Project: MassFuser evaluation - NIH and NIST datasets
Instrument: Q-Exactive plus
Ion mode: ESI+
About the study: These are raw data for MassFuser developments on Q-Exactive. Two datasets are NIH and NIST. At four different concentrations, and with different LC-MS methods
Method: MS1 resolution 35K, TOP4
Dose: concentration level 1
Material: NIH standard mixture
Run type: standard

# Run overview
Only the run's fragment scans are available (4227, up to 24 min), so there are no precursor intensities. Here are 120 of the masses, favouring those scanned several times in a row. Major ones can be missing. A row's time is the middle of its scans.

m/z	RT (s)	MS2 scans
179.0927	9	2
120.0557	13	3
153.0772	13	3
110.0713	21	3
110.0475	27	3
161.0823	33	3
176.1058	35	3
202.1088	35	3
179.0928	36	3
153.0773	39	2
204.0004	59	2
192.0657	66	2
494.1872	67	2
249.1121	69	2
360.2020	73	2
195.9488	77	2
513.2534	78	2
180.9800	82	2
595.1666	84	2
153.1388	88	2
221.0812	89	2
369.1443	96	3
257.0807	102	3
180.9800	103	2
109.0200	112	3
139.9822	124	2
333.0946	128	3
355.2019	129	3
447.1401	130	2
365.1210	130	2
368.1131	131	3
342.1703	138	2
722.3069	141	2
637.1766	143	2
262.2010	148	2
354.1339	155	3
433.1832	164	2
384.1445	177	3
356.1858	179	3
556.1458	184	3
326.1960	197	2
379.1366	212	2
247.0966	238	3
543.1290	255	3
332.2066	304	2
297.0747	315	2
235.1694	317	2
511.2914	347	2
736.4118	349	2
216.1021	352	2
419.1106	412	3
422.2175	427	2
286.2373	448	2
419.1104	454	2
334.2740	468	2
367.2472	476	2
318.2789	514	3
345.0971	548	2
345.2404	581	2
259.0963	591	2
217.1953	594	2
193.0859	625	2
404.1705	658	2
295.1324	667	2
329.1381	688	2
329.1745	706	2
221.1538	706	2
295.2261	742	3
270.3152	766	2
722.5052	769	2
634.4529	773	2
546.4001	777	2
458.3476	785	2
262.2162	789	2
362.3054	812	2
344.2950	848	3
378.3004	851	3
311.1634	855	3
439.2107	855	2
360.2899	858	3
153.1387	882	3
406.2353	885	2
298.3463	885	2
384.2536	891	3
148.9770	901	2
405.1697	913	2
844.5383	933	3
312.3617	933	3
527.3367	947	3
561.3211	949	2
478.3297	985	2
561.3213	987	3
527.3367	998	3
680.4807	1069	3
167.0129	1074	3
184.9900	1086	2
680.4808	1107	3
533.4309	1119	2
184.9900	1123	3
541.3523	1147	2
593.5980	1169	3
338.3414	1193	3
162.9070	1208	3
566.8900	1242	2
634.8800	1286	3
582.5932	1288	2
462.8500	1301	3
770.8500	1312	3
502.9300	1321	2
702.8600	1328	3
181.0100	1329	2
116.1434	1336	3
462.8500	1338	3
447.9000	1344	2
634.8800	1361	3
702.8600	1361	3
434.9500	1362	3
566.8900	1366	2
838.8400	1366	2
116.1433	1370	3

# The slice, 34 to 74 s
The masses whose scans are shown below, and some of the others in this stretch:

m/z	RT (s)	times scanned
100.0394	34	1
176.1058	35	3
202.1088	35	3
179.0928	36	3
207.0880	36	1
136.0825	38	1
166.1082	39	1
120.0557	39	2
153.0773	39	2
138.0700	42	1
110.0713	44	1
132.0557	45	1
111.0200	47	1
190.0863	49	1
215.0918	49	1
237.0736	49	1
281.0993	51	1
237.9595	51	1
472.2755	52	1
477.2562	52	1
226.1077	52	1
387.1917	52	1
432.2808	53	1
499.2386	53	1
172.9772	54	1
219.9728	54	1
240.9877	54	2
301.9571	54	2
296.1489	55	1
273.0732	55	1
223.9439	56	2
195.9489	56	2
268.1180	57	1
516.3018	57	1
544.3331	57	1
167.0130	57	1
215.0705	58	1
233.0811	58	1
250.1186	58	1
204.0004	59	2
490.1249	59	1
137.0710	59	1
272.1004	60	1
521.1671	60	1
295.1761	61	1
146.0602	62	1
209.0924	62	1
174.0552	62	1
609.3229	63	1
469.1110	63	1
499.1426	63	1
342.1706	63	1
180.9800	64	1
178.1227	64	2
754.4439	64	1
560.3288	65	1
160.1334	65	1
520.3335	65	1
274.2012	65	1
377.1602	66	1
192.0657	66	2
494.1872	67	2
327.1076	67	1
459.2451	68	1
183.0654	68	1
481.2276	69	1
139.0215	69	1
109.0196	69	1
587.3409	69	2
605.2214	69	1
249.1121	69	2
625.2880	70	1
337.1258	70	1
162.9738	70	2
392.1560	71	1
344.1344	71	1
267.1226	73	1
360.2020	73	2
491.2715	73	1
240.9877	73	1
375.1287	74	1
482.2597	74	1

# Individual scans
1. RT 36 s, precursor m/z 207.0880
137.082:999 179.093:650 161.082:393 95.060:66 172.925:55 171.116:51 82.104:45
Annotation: The ion is C9H11N4O2+. Estimated probability 0.99.
Assigned peaks:
m/z 179.093 C8H11N4O+
m/z 161.082 C8H9N4+
m/z 137.082 C6H9N4+
m/z 95.060 C5H7N2+

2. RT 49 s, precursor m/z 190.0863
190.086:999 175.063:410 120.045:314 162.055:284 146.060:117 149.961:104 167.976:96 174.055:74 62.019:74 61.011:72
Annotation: C11H12NO2+; most likely C11H11NO2 as [M+H]+. No structure assigned. Estimated probability 0.97.
Chance of each structure for C11H11NO2 [M+H]+:
0.44 backebergine, COc1cc2ccncc2cc1OC
0.56 not listed
Assigned peaks:
m/z 190.086 precursor
m/z 175.063 C10H9NO2+•
m/z 174.055 C10H8NO2+
m/z 162.055 C9H8NO2+
m/z 146.060 C9H8NO+
m/z 120.045 C7H6NO+

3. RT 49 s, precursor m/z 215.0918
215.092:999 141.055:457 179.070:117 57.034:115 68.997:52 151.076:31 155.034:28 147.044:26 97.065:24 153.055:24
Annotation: Level 2: annularin C | C10H14O5 | [M+H]+ | CCC(O)c1oc(=O)cc(OC)c1CO. Compound class: Pyrans.
Assigned peaks:
m/z 215.092 precursor
m/z 179.070 C10H11O3+
m/z 155.034 C7H7O4+ from *c1oc(=O)cc(OC)c1CO
m/z 153.055 C8H9O3+
m/z 151.076 C9H11O2+
m/z 147.044 C9H7O2+
m/z 141.055 C7H9O3+
m/z 97.065 C6H9O+
m/z 68.997 C3HO2+
m/z 57.034 C3H5O+

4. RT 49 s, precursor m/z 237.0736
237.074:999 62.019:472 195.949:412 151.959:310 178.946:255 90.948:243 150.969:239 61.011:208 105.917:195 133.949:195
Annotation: Comes out with scan 3, and the two masses fit one molecule, C10H14O5, as [M+H]+ there and [M+Na]+ here. That would make the ion C10H14NaO5+.

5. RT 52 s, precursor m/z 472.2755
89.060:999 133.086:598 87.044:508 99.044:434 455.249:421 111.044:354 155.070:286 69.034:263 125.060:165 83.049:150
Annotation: C20H42NO11+; most likely C20H38O11 as [M+NH4]+. No structure assigned. Estimated probability 0.95.
Chance of each structure for C20H38O11 [M+NH4]+:
0.12 OCCOCCOCCOCCOC1COC2C(OCCOCCOCCO)COC12 (in silico)
0.03 OCCOCCOCCOCCOC=COC=COCCOCCOCCOCCO (in silico)
0.85 not listed
Assigned peaks:
m/z 455.249 C20H39O11+
m/z 155.070 C8H11O3+
m/z 133.086 C6H13O3+
m/z 125.060 C7H9O2+
m/z 111.044 C6H7O2+
m/z 99.044 C5H7O2+
m/z 89.060 C4H9O2+
m/z 87.044 C4H7O2+
m/z 83.049 C5H7O+
m/z 69.034 C4H5O+

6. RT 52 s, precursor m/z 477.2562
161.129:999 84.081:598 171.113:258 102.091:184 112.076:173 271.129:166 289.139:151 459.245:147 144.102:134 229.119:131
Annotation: C20H37N4O9+; most likely C20H36N4O9 as [M+H]+. No structure assigned. Estimated probability 1.00.
Chance of each structure for C20H36N4O9 [M+H]+:
0.33 arthrobactin, CC(=O)N(O)CCCCCNC(=O)CC(O)(CC(=O)NCCCCCN(O)C(C)=O)C(=O)O
0.14 CC(=O)N(O)CCCCCNC(=O)CC(O)(CC(=O)O)C(=O)NCCCCCN(O)C(C)=O (in silico)
0.53 not listed
Assigned peaks:
m/z 459.245 C20H35N4O8+
m/z 289.139 C12H21N2O6+
m/z 271.129 C12H19N2O5+
m/z 229.119 C10H17N2O4+
m/z 171.113 C8H15N2O2+
m/z 161.129 C7H17N2O2+
m/z 144.102 C7H14NO2+
m/z 112.076 C6H10NO+
m/z 102.091 C5H12NO+
m/z 84.081 C5H10N+

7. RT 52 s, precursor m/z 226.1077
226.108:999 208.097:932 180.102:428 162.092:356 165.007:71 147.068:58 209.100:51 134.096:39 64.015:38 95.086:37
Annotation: C11H16NO4+; most likely C11H15NO4 as [M+H]+. No structure assigned. Estimated probability 0.93.
Chance of each structure for C11H15NO4 [M+H]+:
0.14 CC12C(=O)N(CCO)C(=O)C1C1CCC2O1
0.86 not listed
Assigned peaks:
m/z 226.108 precursor
m/z 208.097 C11H14NO3+
m/z 180.102 C10H14NO2+
m/z 162.092 C10H12NO+
m/z 134.096 C9H12N+

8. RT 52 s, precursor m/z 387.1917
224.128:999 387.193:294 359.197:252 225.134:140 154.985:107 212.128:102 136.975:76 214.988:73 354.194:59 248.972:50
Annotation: C21H27N2O5+; most likely C21H26N2O5 as [M+H]+. No structure assigned. Estimated probability 0.92.
Assigned peaks:
m/z 387.193 precursor
m/z 359.197 C20H27N2O4+
m/z 224.128 C12H18NO3+
m/z 212.128 C11H18NO3+

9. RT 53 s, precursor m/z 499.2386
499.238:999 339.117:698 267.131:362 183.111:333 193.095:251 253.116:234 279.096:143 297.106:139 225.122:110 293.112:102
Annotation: Elutes with scan 6, and together they fit one molecule, C20H36N4O9, as [M+H]+ there and [M+Na]+ here. C20H36N4O9, seen as [M+Na]+. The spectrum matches arthrobactin, C(=O)(CC(O)(CC(=O)NCCCCCN(O)C(C)=O)C(=O)O)NCCCCCN(O)C(C)=O (MSI level 2). Regioisomers cannot be ruled out by MS2.
Assigned peaks:
m/z 499.238 precursor
m/z 339.117 C13H20N2NaO7+
m/z 297.106 C11H18N2NaO6+
m/z 293.112 C12H18N2NaO5+
m/z 279.096 C11H16N2NaO5+
m/z 253.116 C10H18N2NaO4+
m/z 225.122 C9H18N2NaO3+
m/z 193.095 C8H14N2NaO2+
m/z 183.111 C7H16N2NaO2+

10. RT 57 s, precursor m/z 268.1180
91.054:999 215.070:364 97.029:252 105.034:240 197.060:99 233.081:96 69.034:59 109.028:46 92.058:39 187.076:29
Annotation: Tentative: Goniotriol (C13H14O5, [M+NH4]+), O=C1C=CC(O)C(C(O)C(O)c2ccccc2)O1, or a close isomer.
Assigned peaks:
m/z 233.081 C13H13O4+
m/z 215.070 C13H11O3+
m/z 197.060 C13H9O2+
m/z 187.076 C12H11O2+
m/z 109.028 C6H5O2+
m/z 105.034 C7H5O+
m/z 97.029 C5H5O2+
m/z 91.054 C7H7+

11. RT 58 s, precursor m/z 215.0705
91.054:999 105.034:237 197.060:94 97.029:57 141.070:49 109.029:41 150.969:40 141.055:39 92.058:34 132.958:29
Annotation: Comes out with scan 10, and the two masses fit one molecule, C13H14O5, as [M+NH4]+ there and [M+H-2H2O]+ here. So this ion is probably C13H11O3+.
Assigned peaks:
m/z 197.060 C13H9O2+
m/z 141.070 C11H9+
m/z 109.029 C6H5O2+
m/z 105.034 C7H5O+
m/z 97.029 C5H5O2+
m/z 91.054 C7H7+

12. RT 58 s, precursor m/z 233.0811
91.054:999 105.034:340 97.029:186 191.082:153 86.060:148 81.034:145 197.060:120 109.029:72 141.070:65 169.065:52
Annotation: Comes out with scan 10, and together they fit one molecule, C13H14O5, as [M+NH4]+ there and [M+H-H2O]+ here. From this scan alone: [M+H]+ of C13H12O4; a weak lead is Goniothalenol, O=C1C=CC2OC(c3ccccc3)C(O)C2O1 or something close to it. Estimated probability 0.65.
Chance of each structure:
0.39 Goniothalenol, O=C1C=CC2OC(c3ccccc3)C(O)C2O1 as [M+H]+
0.07 Goniobutenolide A, O=C1C=CC(=CC(O)C(O)c2ccccc2)O1 as [M+H]+
0.06 crassalactone D, O=C1C=CC2(CC(O)C(c3ccccc3)O2)O1 as [M+H]+
0.04 Goniotriol, O=C1C=CC(O)C(C(O)C(O)c2ccccc2)O1 as [M+H-H2O]+
0.44 not listed
Assigned peaks:
m/z 197.060 C13H9O2+
m/z 169.065 C12H9O+
m/z 141.070 C11H9+
m/z 109.029 C6H5O2+
m/z 105.034 C7H5O+
m/z 97.029 C5H5O2+
m/z 91.054 C7H7+
m/z 81.034 C5H5O+

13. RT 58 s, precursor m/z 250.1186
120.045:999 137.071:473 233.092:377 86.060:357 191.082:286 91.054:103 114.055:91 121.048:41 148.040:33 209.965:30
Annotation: [M+H]+ of C12H15N3O3, probably 2-[[(2S)-2-acetamidopropanoyl]amino]benzamide, CC(=O)NC(C)C(=O)Nc1ccccc1C(N)=O. Estimated probability 0.71.
Chance of each structure for C12H15N3O3 [M+H]+:
0.71 2-[[(2S)-2-acetamidopropanoyl]amino]benzamide, CC(=O)NC(C)C(=O)Nc1ccccc1C(N)=O
0.29 not listed
Assigned peaks:
m/z 233.092 C12H13N2O3+
m/z 191.082 C10H11N2O2+ from *C(C)C(=O)Nc1ccccc1C(N)=O
m/z 137.071 C7H9N2O+ from *Nc1ccccc1C(N)=O
m/z 120.045 C7H6NO+ from *c1ccccc1C(N)=O
m/z 114.055 C5H8NO2+ from *C(=O)C(C)NC(C)=O
m/z 91.054 C7H7+
m/z 86.060 C4H8NO+ from *C(C)NC(C)=O

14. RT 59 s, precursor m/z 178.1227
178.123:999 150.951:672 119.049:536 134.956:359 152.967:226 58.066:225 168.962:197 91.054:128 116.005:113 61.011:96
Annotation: Best ion formula, uncertain: C11H16NO+.

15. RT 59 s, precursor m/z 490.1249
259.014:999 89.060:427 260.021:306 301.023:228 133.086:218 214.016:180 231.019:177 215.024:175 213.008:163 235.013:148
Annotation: Likely iron adduct ion: FeC18H30N2O10+. Estimated probability 0.79.

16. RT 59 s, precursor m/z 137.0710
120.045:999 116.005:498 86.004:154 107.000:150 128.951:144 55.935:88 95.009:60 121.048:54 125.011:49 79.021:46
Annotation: The ion is C7H9N2O+. Estimated probability 0.99.
Assigned peaks:
m/z 120.045 C7H6NO+

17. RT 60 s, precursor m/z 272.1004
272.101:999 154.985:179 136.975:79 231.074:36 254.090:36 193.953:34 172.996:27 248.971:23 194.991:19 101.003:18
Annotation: Comes out with scan 13, and together they fit one molecule, C12H15N3O3, as [M+H]+ there and [M+Na]+ here. [M+Na]+ of C12H15N3O3; best candidate, uncertain: 2-[[(2S)-2-acetamidopropanoyl]amino]benzamide, CC(=O)NC(C)C(=O)Nc1ccccc1C(N)=O. Estimated probability 0.66. Likely class: Benzene and substituted derivatives. Another ion of the same compound would help confirm this.
Assigned peaks:
m/z 272.101 precursor
m/z 254.090 C12H13N3NaO2+
m/z 231.074 C10H12N2NaO3+

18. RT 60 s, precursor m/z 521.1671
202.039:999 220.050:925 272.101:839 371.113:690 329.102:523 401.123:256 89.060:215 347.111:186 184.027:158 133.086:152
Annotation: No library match. Formula: undetermined. Fragments with one fitting formula: 133.086 C6H13O3+, 89.060 C4H9O2+.

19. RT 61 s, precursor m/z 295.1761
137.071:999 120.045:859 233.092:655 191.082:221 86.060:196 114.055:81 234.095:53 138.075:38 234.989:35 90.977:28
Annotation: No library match. Candidate ion formulas, none certain: C14H23N4O3+ 0.54. Top candidate: [M+H]+ of C14H22N4O3. If C14H23N4O3+: peaks explained: 191.082 C10H11N2O2+, 137.071 C7H9N2O+, 120.045 C7H6NO+, 114.055 C5H8NO2+, 86.060 C4H8NO+.

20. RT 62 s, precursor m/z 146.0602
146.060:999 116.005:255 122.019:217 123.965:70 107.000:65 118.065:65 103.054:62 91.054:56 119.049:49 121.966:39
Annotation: Best ion formula, uncertain: C9H8NO+.

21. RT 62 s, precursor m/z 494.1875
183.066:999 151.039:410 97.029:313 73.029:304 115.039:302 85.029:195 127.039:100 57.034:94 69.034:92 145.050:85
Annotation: C20H32NO13+; most likely C20H28O13 as [M+NH4]+. No structure assigned. Estimated probability 1.00. Likely class: Tannins.
Chance of each structure for C20H28O13 [M+NH4]+:
0.21 COC(=O)c1ccc(OC2OC(COC3OCC(O)C(O)C3O)C(O)C(O)C2O)c(OC)c1 (in silico)
0.08 Primulaverin, COC(=O)c1cc(OC)ccc1OC1OC(COC2OCC(O)C(O)C2O)C(O)C(O)C1O
0.06 Primeverin, COC(=O)c1ccc(OC)cc1OC1OC(COC2OCC(O)C(O)C2O)C(O)C(O)C1O
0.65 not listed
Assigned peaks:
m/z 183.066 C9H11O4+
m/z 151.039 C8H7O3+
m/z 145.050 C6H9O4+
m/z 127.039 C6H7O3+
m/z 115.039 C5H7O3+
m/z 97.029 C5H5O2+
m/z 85.029 C4H5O2+
m/z 73.029 C3H5O2+
m/z 69.034 C4H5O+
m/z 57.034 C3H5O+

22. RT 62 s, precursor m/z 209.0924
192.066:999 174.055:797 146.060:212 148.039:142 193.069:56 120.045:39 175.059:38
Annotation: The ion is C10H13N2O3+. Estimated probability 1.00.
Assigned peaks:
m/z 192.066 C10H10NO3+
m/z 174.055 C10H8NO2+
m/z 148.039 C8H6NO2+
m/z 146.060 C9H8NO+

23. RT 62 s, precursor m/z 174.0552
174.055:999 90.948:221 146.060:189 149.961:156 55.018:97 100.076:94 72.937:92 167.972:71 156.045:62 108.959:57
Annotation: Best ion formula, uncertain: C10H8NO2+.

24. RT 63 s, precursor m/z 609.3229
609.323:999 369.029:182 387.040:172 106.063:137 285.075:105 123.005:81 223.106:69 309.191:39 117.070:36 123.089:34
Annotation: Best ion formula, uncertain: C26H46N6NaO9+. Estimated probability 0.79.
Assigned peaks:
m/z 609.323 precursor
m/z 223.106 C9H16N2NaO3+
m/z 123.089 C5H12N2Na+
m/z 123.005 C4H4NaO3+
m/z 117.070 C9H9+
m/z 106.063 C5H9NNa+

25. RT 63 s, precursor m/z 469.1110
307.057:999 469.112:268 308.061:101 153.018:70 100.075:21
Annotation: C22H22NaO10+; most likely C22H22O10 as [M+Na]+. No structure assigned. Estimated probability 0.98.
Assigned peaks:
m/z 469.112 precursor
m/z 307.057 C16H12NaO5+
m/z 153.018 C7H5O4+

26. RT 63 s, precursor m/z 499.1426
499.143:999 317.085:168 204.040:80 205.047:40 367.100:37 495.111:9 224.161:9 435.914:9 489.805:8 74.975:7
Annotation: Comes out with scan 21, and together they fit one molecule, C20H28O13, as [M+NH4]+ there and [M+Na]+ here. So this ion is probably C20H28NaO13+.
Assigned peaks:
m/z 499.143 precursor
m/z 367.100 C15H20NaO9+
m/z 317.085 C11H18NaO9+
m/z 205.047 C9H10NaO4+
m/z 204.040 C9H9NaO4+•

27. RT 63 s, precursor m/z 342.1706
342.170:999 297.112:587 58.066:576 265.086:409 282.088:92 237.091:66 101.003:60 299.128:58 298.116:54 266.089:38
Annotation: The ion is C20H24NO4+. Estimated probability 1.00. Likely class: Aporphines.
Assigned peaks:
m/z 342.170 precursor
m/z 299.128 C18H19O4+
m/z 297.112 C18H17O4+
m/z 282.088 C17H14O4+•
m/z 265.086 C17H13O3+
m/z 237.091 C16H13O2+
m/z 58.066 C3H8N+

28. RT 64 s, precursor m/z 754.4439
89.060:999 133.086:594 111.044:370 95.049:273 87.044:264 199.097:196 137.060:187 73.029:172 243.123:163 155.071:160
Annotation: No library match. Candidate ion formulas, none certain: C32H68NO18+ 0.26. Fragments with one fitting formula: 155.071 C8H11O3+, 137.060 C8H9O2+, 133.086 C6H13O3+, 111.044 C6H7O2+, 95.049 C6H7O+, 89.060 C4H9O2+, 87.044 C4H7O2+, 73.029 C3H5O2+.

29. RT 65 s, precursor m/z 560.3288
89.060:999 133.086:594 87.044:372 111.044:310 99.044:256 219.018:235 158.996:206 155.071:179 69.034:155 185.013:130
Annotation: C24H50NO13+; most likely C24H46O13 as [M+NH4]+. No structure assigned. Estimated probability 0.93.
Assigned peaks:
m/z 155.071 C8H11O3+
m/z 133.086 C6H13O3+
m/z 111.044 C6H7O2+
m/z 99.044 C5H7O2+
m/z 89.060 C4H9O2+
m/z 87.044 C4H7O2+
m/z 69.034 C4H5O+

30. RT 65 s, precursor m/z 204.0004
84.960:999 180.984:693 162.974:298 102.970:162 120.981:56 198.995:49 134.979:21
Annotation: Likely inorganic or metal-containing ion. Estimated probability 0.80.

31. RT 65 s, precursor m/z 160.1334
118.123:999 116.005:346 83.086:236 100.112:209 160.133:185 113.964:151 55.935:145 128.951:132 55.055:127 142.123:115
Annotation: The ion is C8H18NO2+. Estimated probability 0.99.
Assigned peaks:
m/z 160.133 precursor
m/z 142.123 C8H16NO+
m/z 118.123 C6H16NO+
m/z 100.112 C6H14N+
m/z 83.086 C6H11+
m/z 55.055 C4H7+

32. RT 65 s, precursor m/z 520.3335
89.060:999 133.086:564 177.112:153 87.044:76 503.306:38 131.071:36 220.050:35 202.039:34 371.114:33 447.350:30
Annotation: Putatively undecaethylene glycol (C22H46O12, [M+NH4]+): OCCOCCOCCOCCOCCOCCOCCOCCOCCOCCOCCO A positional isomer or stereoisomer could give the same spectrum.
Assigned peaks:
m/z 503.306 C22H47O12+
m/z 177.112 C8H17O4+ from *CCOCCOCCOCCO
m/z 133.086 C6H13O3+ from *CCOCCOCCO
m/z 131.071 C6H11O3+
m/z 89.060 C4H9O2+ from *CCOCCO
m/z 87.044 C4H7O2+

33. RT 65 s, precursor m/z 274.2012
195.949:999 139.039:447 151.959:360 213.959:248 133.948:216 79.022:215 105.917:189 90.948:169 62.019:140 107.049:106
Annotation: Likely inorganic or metal-containing ion. Estimated probability 0.80.

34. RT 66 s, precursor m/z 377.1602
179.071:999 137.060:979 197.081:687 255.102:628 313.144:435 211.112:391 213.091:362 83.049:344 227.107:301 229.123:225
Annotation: C20H25O7+; most likely C20H24O7 as [M+H]+. No structure assigned. Estimated probability 0.82.
Assigned peaks:
m/z 313.144 C19H21O4+
m/z 255.102 C16H15O3+
m/z 229.123 C15H17O2+
m/z 227.107 C15H15O2+
m/z 213.091 C14H13O2+
m/z 211.112 C15H15O+
m/z 197.081 C10H13O4+
m/z 179.071 C10H11O3+
m/z 137.060 C8H9O2+
m/z 83.049 C5H7O+

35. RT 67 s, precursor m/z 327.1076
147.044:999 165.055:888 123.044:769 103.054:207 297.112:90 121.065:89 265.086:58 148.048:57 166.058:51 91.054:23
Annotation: [M+H]+ of C15H18O8; a weak lead is O=C(O)C=Cc1ccccc1OC1OC(CO)C(O)C(O)C1O or something close to it. Estimated probability 0.68.
Assigned peaks:
m/z 165.055 C9H9O3+
m/z 147.044 C9H7O2+
m/z 123.044 C7H7O2+
m/z 121.065 C8H9O+
m/z 103.054 C8H7+

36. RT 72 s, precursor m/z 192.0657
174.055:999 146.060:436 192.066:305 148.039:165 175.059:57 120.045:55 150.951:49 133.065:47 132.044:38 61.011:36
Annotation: C10H10NO3+; most likely C10H9NO3 as [M+H]+. No structure assigned. Estimated probability 0.72.
Assigned peaks:
m/z 192.066 precursor
m/z 174.055 C10H8NO2+
m/z 148.039 C8H6NO2+
m/z 146.060 C9H8NO+
m/z 133.065 C9H9O+
m/z 120.045 C7H6NO+

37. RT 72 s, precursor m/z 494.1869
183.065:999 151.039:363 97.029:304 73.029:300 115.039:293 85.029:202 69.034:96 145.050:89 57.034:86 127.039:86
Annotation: C20H32NO13+; most likely C20H28O13 as [M+NH4]+. No structure assigned. Estimated probability 0.99. Likely class: Tannins.
Chance of each structure for C20H28O13 [M+NH4]+:
0.21 COC(=O)c1ccc(OC2OC(COC3OCC(O)C(O)C3O)C(O)C(O)C2O)c(OC)c1 (in silico)
0.08 Primulaverin, COC(=O)c1cc(OC)ccc1OC1OC(COC2OCC(O)C(O)C2O)C(O)C(O)C1O
0.06 Primeverin, COC(=O)c1ccc(OC)cc1OC1OC(COC2OCC(O)C(O)C2O)C(O)C(O)C1O
0.65 not listed
Assigned peaks:
m/z 183.065 C9H11O4+
m/z 151.039 C8H7O3+
m/z 145.050 C6H9O4+
m/z 127.039 C6H7O3+
m/z 115.039 C5H7O3+
m/z 97.029 C5H5O2+
m/z 85.029 C4H5O2+
m/z 73.029 C3H5O2+
m/z 69.034 C4H5O+
m/z 57.034 C3H5O+

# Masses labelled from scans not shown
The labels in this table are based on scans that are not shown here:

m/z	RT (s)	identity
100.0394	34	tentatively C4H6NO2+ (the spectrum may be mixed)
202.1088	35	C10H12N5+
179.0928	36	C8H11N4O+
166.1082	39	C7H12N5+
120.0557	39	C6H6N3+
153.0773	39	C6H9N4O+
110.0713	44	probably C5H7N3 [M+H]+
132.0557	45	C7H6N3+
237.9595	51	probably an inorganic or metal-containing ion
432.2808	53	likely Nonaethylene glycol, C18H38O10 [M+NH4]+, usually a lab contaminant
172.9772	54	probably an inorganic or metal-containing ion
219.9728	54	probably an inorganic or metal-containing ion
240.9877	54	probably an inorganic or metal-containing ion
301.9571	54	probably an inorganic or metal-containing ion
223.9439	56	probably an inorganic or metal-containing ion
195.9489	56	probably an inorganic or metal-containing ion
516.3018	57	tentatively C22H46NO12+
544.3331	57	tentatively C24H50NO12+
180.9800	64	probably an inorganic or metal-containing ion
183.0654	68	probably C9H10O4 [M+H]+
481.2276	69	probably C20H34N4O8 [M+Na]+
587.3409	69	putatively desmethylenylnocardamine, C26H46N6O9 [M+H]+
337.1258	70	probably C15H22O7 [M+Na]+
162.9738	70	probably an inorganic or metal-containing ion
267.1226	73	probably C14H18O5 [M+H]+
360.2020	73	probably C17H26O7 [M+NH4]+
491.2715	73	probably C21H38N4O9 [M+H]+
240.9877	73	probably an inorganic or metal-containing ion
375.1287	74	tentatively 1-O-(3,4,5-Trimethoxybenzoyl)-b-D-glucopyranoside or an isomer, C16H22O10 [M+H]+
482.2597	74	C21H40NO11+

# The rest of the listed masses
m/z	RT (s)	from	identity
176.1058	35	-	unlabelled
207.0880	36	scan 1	C9H11N4O2+
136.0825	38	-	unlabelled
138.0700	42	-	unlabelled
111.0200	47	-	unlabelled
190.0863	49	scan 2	probably C11H11NO2 [M+H]+
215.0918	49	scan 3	putatively annularin C, C10H14O5 [M+H]+
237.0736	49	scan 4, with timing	probably [M+Na]+ of the molecule that gives 215.0918 (putatively annularin C)
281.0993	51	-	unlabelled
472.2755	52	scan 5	probably C20H38O11 [M+NH4]+
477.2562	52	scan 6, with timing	probably [M+H]+ of the molecule that gives 499.2386 (putatively arthrobactin)
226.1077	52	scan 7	probably C11H15NO4 [M+H]+
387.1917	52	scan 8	probably C21H26N2O5 [M+H]+
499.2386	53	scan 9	putatively arthrobactin, C20H36N4O9 [M+Na]+
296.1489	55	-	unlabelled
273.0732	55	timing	probably [M+Na]+ of the molecule that gives 268.1180 (tentatively Goniotriol or an isomer)
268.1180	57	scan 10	tentatively Goniotriol or an isomer, C13H14O5 [M+NH4]+
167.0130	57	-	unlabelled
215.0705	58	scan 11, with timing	probably [M+H-H2O]+ of the molecule that gives 233.0811 (tentatively Goniothalenol or an isomer)
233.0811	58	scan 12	tentatively Goniothalenol or an isomer, C13H12O4 [M+H]+
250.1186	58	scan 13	likely 2-[[(2S)-2-acetamidopropanoyl]amino]benzamide, C12H15N3O3 [M+H]+
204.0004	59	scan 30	probably an inorganic or metal-containing ion
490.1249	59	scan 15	probably an iron adduct ion
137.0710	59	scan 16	C7H9N2O+
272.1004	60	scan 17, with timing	probably [M+Na]+ of the molecule that gives 250.1186 (C12H15N3O3)
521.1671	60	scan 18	unlabelled
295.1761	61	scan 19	unlabelled
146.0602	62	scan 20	tentatively C9H8NO+
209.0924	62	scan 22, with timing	probably [M+NH4]+ of the molecule that gives 192.0657 (C10H9NO3)
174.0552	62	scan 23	tentatively C10H8NO2+
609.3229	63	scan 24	tentatively C26H46N6NaO9+
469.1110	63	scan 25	probably C22H22O10 [M+Na]+
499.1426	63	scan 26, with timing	probably [M+Na]+ of the molecule that gives 494.1872 (C20H28O13)
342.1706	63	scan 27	C20H24NO4+
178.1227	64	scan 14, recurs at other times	tentatively C11H16NO+ (perhaps background, or a peak's tail)
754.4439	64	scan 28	unlabelled
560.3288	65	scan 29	probably C24H46O13 [M+NH4]+
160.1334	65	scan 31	C8H18NO2+
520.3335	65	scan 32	putatively undecaethylene glycol, C22H46O12 [M+NH4]+, usually a lab contaminant
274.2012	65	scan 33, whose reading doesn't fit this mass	unlabelled
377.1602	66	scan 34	probably C20H24O7 [M+H]+
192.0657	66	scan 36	probably C10H9NO3 [M+H]+
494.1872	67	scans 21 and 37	probably C20H28O13 [M+NH4]+
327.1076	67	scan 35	tentatively O=C(O)C=Cc1ccccc1OC1OC(CO)C(O)C(O)C1O or an isomer, C15H18O8 [M+H]+
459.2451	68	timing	probably [M+H]+ of the molecule that gives 481.2276 (C20H34N4O8)
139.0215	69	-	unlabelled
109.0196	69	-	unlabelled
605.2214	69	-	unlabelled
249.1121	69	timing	probably [M+H-H2O]+ of the molecule that gives 267.1226 (C14H18O5)
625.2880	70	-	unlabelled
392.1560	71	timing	probably [M+NH4]+ of the molecule that gives 375.1287 (C16H22O10)
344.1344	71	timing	probably [M+NH4]+ of the molecule that gives 327.1076 (tentatively O=C(O)C=Cc1ccccc1OC1OC(CO)C(O)C(O)C1O or an isomer)

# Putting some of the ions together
- At 49 s, 2 masses probably come from one molecule, putatively annularin C (C10H14O5): 215.0918 [M+H]+ and 237.0736 [M+Na]+.
- At 53 s, 2 masses probably come from one molecule, putatively arthrobactin (C20H36N4O9): 499.2386 [M+Na]+ and 477.2562 [M+H]+.
- At 57 s, 2 masses probably come from one molecule, tentatively Goniotriol or an isomer (C13H14O5): 268.1180 [M+NH4]+ and 273.0732 [M+Na]+.
- At 58 s, 2 masses probably come from one molecule, tentatively Goniothalenol or an isomer (C13H12O4): 233.0811 [M+H]+ and 215.0705 [M+H-H2O]+.
- At 58 s, 2 masses probably come from one molecule, likely 2-[[(2S)-2-acetamidopropanoyl]amino]benzamide (C12H15N3O3): 250.1186 [M+H]+ and 272.1004 [M+Na]+.
- At 66 s, 2 masses probably come from one molecule, C10H9NO3: 192.0657 [M+H]+ and 209.0924 [M+NH4]+.
- At 67 s, 2 masses probably come from one molecule, C20H28O13: 494.1872 [M+NH4]+ and 499.1426 [M+Na]+.
- At 67 s, 2 masses probably come from one molecule, tentatively O=C(O)C=Cc1ccccc1OC1OC(CO)C(O)C(O)C1O or an isomer (C15H18O8): 327.1076 [M+H]+ and 344.1344 [M+NH4]+.
- At 69 s, 2 masses probably come from one molecule, C20H34N4O8: 481.2276 [M+Na]+ and 459.2451 [M+H]+.
- At 73 s, 2 masses probably come from one molecule, C14H18O5: 267.1226 [M+H]+ and 249.1121 [M+H-H2O]+.
- At 74 s, 2 masses probably come from one molecule, tentatively 1-O-(3,4,5-Trimethoxybenzoyl)-b-D-glucopyranoside or an isomer (C16H22O10): 375.1287 [M+H]+ and 392.1560 [M+NH4]+.